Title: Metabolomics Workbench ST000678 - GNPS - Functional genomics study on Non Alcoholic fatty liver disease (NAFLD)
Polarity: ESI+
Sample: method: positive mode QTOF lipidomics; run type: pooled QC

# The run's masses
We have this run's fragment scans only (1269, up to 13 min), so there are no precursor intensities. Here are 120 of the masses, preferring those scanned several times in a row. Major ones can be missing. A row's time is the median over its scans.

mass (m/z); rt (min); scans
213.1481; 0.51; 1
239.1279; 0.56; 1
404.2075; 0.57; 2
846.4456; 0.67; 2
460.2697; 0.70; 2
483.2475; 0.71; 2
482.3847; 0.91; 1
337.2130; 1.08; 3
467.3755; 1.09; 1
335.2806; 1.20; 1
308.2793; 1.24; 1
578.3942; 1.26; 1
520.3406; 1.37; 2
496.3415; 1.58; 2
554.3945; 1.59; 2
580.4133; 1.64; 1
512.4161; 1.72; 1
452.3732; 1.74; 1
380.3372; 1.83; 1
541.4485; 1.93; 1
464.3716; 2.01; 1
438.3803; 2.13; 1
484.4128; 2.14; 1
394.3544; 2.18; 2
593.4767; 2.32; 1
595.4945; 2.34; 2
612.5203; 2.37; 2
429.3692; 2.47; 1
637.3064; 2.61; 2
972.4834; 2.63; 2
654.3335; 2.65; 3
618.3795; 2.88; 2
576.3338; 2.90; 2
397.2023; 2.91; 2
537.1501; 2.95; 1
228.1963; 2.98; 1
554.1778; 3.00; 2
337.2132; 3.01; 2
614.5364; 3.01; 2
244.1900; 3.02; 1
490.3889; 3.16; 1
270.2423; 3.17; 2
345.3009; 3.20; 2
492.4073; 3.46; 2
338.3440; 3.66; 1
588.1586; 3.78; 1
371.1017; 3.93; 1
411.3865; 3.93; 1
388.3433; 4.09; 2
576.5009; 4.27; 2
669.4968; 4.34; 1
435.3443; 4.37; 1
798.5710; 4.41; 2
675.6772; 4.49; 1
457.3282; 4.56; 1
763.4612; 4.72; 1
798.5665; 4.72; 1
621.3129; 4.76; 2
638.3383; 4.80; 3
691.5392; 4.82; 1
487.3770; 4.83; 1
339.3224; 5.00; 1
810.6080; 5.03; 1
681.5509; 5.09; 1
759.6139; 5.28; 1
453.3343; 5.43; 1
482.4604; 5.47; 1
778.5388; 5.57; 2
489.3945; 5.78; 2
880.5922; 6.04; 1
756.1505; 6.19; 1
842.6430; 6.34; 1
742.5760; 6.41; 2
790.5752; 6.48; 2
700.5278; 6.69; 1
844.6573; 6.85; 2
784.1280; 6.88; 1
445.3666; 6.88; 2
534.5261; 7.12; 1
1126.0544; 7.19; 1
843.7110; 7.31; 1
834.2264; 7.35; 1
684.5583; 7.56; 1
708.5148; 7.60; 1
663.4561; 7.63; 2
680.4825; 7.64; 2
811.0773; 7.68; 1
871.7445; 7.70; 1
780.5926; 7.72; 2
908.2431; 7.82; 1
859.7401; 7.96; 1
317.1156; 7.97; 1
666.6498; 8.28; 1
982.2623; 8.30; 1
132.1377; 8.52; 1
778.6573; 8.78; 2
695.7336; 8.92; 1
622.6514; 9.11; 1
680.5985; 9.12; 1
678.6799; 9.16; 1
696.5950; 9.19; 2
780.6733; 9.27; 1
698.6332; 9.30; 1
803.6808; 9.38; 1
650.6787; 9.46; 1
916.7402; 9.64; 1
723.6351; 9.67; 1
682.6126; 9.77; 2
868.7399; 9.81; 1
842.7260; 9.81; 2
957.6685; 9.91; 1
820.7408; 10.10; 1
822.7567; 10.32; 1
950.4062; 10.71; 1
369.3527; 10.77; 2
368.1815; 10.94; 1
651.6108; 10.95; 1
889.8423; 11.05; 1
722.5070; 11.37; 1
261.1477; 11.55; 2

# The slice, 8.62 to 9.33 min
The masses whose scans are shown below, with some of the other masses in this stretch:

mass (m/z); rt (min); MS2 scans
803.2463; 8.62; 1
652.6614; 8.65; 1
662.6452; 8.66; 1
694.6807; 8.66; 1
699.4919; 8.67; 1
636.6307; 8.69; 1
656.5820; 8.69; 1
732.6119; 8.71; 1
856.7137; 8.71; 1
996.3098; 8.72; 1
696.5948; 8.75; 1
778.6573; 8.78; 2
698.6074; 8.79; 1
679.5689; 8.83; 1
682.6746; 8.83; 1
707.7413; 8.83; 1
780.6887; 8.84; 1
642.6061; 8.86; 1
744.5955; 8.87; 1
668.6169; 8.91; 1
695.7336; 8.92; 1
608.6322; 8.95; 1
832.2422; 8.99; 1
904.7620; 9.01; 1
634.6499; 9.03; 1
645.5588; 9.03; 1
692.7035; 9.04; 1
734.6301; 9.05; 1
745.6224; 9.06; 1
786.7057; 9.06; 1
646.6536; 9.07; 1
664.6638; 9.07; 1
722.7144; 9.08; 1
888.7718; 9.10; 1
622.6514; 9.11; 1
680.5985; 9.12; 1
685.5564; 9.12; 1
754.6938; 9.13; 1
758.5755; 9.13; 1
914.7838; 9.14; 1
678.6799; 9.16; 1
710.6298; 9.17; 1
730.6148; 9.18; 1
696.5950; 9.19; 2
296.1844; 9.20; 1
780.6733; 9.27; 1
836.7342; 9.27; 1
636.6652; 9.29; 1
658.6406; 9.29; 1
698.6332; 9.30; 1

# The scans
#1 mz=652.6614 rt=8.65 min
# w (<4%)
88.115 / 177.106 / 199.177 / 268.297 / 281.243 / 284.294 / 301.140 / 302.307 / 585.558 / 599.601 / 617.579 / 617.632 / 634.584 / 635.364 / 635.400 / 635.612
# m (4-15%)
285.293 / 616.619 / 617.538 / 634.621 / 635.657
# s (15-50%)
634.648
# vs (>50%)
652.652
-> Losses from the precursor: H2O to 634.648. Ranked ion formulas (unconfirmed): C42H86NO3+ 0.92. The first would be C42H85NO3 as [M+H]+. Under C42H86NO3+: peaks explained: 634.648 C42H84NO2+, 302.307 C18H40NO2+, 284.294 C18H38NO+. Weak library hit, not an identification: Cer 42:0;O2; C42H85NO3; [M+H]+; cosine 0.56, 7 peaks.

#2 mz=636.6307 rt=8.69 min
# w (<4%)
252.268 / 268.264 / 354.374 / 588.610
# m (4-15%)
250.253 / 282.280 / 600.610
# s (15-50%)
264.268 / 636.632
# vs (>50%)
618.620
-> Fragments are those of a ceramide. Mass fits Cer 18:1;O2/23:0, C41H81NO3, as [M+H]+.
Peak assignments: 636.632 C41H82NO3+ precursor | 618.620 C41H80NO2+ | 600.610 C41H78NO+ | 282.280 C18H36NO+ | 264.268 C18H34N+ | 250.253 C17H32N+

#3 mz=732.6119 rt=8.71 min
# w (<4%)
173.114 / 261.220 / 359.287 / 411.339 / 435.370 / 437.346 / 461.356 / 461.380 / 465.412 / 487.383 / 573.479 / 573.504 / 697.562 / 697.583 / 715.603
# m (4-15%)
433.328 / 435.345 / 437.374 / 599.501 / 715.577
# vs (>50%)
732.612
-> Best ion formula, uncertain: C45H82NO6+. A better scan would help confirm this. (p = 0.75).
Peak assignments: 732.612 C45H82NO6+ precursor | 599.501 C39H67O4+ | 573.504 C34H69O6+ | 435.345 C27H47O4+ | 433.328 C27H45O4+ | 261.220 C18H29O+

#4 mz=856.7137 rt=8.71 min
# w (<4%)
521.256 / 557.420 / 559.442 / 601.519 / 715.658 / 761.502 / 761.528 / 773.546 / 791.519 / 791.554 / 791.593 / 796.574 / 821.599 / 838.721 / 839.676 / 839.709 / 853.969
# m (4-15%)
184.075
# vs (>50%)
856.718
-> Lipid: PC O-42:2 (C50H98NO7P, [M+H]+).
Peak assignments: 856.718 C50H99NO7P+ precursor | 715.658 C47H87O4+

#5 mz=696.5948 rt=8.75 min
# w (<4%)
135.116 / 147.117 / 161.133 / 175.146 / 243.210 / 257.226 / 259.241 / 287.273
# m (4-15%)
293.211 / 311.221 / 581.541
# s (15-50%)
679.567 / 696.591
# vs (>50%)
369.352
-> Likely formula C45H74O4 ([M+NH4]+, ion C45H78NO4+). (p = 0.99).
Peak assignments: 696.591 C45H78NO4+ precursor | 679.567 C45H75O4+ | 369.352 C27H45+ | 311.221 C18H31O4+ | 293.211 C18H29O3+

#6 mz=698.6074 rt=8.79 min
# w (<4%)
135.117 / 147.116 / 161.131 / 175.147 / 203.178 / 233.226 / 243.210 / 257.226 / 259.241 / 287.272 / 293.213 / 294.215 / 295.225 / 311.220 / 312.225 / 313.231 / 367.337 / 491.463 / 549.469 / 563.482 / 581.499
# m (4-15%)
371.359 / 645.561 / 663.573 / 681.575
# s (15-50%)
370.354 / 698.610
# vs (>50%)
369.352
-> Likely formula C45H76O4 ([M+NH4]+, ion C45H80NO4+). (p = 0.93).
Peak assignments: 698.610 C45H80NO4+ precursor | 663.573 C45H75O3+ | 645.561 C45H73O2+ | 369.352 C27H45+

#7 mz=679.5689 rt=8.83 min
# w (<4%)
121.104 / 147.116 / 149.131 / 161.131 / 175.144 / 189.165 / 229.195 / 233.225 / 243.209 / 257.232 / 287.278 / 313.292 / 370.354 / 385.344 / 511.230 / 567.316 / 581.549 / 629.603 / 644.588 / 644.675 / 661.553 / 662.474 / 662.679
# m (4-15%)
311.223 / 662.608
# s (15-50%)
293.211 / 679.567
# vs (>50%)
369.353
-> Comes out with scan 5, and together they fit one molecule, C45H74O4, as [M+NH4]+ there and [M+H]+ here. So this ion is probably C45H75O4+.
Peak assignments: 679.567 C45H75O4+ precursor | 369.353 C27H45+ | 311.223 C18H31O4+ | 293.211 C18H29O3+

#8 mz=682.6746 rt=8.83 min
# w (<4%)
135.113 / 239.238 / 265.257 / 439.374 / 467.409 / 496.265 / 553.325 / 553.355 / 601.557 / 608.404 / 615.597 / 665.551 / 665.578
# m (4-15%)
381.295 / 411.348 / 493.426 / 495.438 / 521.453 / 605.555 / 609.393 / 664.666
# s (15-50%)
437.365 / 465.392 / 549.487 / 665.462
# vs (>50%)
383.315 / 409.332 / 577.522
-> Composition C43H88NO4+; not identified further.

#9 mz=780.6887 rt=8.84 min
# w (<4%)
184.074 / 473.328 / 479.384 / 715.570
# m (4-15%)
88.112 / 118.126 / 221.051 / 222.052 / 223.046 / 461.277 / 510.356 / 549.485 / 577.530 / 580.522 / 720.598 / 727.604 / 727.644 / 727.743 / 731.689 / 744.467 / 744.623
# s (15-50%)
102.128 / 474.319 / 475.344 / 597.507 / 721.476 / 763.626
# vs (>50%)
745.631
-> By mass alone: 102.128 C6H16N+, 88.112 C5H14N+. Formula: undetermined. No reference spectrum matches.

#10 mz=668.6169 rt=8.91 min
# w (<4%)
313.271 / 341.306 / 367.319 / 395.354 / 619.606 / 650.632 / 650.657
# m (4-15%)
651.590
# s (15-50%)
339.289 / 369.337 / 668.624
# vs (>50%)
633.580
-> Likely formula C41H78O5 ([M+NH4]+, ion C41H82NO5+). (p = 1.00).
Peak assignments: 668.624 C41H82NO5+ precursor | 651.590 C41H79O5+ | 633.580 C41H77O4+ | 369.337 C23H45O3+ | 339.289 C21H39O3+

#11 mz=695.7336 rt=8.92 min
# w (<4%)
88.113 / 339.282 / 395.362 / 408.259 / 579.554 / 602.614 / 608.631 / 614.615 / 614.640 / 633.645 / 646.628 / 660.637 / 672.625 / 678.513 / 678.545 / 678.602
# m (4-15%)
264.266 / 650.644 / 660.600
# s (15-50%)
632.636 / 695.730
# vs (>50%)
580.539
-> Reads as inorganic or metal-containing ion. (p = 0.80)

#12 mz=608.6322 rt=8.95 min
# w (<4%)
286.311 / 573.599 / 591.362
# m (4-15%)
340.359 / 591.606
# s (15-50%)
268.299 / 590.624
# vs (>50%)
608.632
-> Likely formula C40H81NO2 ([M+H]+, ion C40H82NO2+). (p = 0.99).
Peak assignments: 608.632 C40H82NO2+ precursor | 591.606 C40H79O2+ | 590.624 C40H80NO+ | 286.311 C18H40NO+ | 268.299 C18H38N+

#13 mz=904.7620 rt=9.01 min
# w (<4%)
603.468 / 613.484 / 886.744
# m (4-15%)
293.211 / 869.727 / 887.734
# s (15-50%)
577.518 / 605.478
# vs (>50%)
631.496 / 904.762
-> Best ion formula, uncertain: C55H102NO8+.
Peak assignments: 904.762 C55H102NO8+ precursor | 887.734 C55H99O8+ | 869.727 C55H97O7+ | 631.496 C39H67O6+ | 605.478 C37H65O6+ | 577.518 C37H69O4+ | 293.211 C18H29O3+

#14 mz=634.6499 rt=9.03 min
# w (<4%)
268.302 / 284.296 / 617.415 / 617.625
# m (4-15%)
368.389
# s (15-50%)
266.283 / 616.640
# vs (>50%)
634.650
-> Composition C42H84NO2+; not identified further. (p = 1.00).
Peak assignments: 634.650 C42H84NO2+ precursor | 616.640 C42H82NO+ | 368.389 C24H50NO+ | 266.283 C18H36N+

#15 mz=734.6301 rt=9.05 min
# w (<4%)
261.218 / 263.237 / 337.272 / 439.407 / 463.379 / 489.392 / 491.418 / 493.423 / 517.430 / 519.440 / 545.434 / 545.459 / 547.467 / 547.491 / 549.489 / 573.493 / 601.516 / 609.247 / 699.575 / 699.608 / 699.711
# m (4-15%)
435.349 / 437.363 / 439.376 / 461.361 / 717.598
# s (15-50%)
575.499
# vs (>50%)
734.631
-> Level 3: TG 42:3 | C45H80O6 | [M+NH4]+.
Peak assignments: 734.631 C45H84NO6+ precursor | 717.598 C45H81O6+ | 601.516 C39H69O4+ | 575.499 C37H67O4+ | 549.489 C35H65O4+ | 547.467 C35H63O4+ | 489.392 C31H53O4+ | 463.379 C29H51O4+ | 461.361 C29H49O4+ | 439.376 C27H51O4+ | 437.363 C27H49O4+ | 435.349 C27H47O4+

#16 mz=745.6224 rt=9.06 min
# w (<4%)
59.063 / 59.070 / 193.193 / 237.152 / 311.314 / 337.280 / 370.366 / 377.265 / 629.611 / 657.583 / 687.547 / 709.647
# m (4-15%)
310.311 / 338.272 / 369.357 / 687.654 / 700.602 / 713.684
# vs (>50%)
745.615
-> Best ion formula, uncertain: C42H86N2O6P+. (p = 0.66).
Peak assignments: 745.615 C42H86N2O6P+ precursor | 700.602 C41H83NO5P+ | 687.547 C38H76N2O6P+ | 370.366 C23H48NO2+ | 310.311 C20H40NO+

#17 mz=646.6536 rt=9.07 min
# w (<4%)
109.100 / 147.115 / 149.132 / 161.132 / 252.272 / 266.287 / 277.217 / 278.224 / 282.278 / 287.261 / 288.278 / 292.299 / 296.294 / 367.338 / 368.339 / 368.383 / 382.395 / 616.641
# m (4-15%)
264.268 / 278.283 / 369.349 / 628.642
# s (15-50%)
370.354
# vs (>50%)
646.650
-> Composition C43H84NO2+; not identified further. (p = 0.97). Class: Sphingolipids.
Peak assignments: 646.650 C43H84NO2+ precursor | 628.642 C43H82NO+ | 616.641 C42H82NO+ | 296.294 C19H38NO+ | 292.299 C20H38N+ | 282.278 C18H36NO+ | 278.283 C19H36N+ | 277.217 C18H29O2+ | 264.268 C18H34N+ | 161.132 C12H17+ | 109.100 C8H13+

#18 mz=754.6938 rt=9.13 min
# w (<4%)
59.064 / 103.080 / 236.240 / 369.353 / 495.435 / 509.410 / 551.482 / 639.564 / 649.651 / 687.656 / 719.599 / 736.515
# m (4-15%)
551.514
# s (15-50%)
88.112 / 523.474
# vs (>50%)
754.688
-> Composition C46H92NO6+; not identified further. (p = 0.97). Class: Glycerolipids. A better scan would help confirm this.
Peak assignments: 754.688 C46H92NO6+ precursor | 649.651 C43H85O3+ | 523.474 C33H63O4+

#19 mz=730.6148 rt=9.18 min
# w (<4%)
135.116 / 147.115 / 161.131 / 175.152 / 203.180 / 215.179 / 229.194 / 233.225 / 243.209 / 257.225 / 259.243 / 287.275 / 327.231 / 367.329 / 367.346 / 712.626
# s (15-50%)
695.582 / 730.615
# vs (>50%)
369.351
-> Probably CE 22:6;O, C49H76O3, as [M+NH4]+. (p = 0.85).
Peak assignments: 730.615 C49H80NO3+ precursor | 369.351 C27H45+

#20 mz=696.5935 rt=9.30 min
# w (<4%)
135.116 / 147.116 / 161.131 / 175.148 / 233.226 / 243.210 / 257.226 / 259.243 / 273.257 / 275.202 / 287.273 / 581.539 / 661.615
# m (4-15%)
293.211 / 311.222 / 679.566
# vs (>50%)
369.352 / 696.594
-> Likely formula C45H74O4 ([M+NH4]+, ion C45H78NO4+). (p = 0.99).
Peak assignments: 696.594 C45H78NO4+ precursor | 679.566 C45H75O4+ | 369.352 C27H45+ | 311.222 C18H31O4+ | 293.211 C18H29O3+

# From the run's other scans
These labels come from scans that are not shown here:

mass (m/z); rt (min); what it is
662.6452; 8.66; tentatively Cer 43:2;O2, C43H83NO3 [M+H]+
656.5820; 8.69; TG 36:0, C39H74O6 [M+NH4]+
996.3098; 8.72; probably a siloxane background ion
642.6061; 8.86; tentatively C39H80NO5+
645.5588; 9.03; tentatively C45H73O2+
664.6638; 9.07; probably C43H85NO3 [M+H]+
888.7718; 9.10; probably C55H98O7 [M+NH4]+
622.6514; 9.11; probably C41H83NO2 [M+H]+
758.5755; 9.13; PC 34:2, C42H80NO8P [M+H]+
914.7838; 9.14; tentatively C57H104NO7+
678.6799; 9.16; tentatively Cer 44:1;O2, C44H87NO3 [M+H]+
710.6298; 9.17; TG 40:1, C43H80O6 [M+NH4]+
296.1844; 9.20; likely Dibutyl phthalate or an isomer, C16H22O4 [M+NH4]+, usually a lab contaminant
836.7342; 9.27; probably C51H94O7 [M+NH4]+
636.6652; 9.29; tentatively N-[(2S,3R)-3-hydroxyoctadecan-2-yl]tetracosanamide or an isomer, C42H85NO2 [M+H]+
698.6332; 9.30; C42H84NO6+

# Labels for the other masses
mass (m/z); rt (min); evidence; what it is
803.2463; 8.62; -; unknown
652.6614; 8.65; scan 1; unknown
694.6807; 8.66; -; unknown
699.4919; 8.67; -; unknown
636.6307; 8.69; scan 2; Cer 18:1;O2/23:0, C41H81NO3 [M+H]+
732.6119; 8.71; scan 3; tentatively C45H82NO6+
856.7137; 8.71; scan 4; PC O-42:2, C50H98NO7P [M+H]+
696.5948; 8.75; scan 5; probably C45H74O4 [M+NH4]+
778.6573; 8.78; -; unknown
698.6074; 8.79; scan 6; probably C45H76O4 [M+NH4]+
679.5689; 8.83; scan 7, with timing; probably [M+H]+ of the molecule that gives 696.5948 (C45H74O4)
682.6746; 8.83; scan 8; probably C43H88NO4+
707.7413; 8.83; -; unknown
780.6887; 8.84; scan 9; unknown
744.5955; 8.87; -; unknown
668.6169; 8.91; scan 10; probably C41H78O5 [M+NH4]+
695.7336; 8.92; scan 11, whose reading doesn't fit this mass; unknown
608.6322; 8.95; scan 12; probably C40H81NO2 [M+H]+
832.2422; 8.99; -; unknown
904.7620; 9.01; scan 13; tentatively C55H102NO8+
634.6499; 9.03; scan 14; C42H84NO2+
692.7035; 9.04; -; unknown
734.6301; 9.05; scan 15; TG 42:3, C45H80O6 [M+NH4]+
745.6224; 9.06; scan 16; tentatively C42H86N2O6P+
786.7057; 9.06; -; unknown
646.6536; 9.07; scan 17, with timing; probably [M+H-H2O]+ of the molecule that gives 664.6638 (C43H85NO3)
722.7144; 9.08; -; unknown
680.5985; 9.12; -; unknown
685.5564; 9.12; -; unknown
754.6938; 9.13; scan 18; probably C46H92NO6+
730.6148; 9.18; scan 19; likely CE 22:6;O, C49H76O3 [M+NH4]+
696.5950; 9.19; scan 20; probably C45H74O4 [M+NH4]+
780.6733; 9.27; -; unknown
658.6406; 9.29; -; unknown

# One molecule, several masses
- At 8.75 min, 2 masses probably come from one molecule, C45H74O4: 696.5948 [M+NH4]+ and 679.5689 [M+H]+.
- At 9.07 min, 2 masses probably come from one molecule, C43H85NO3: 664.6638 [M+H]+ and 646.6536 [M+H-H2O]+.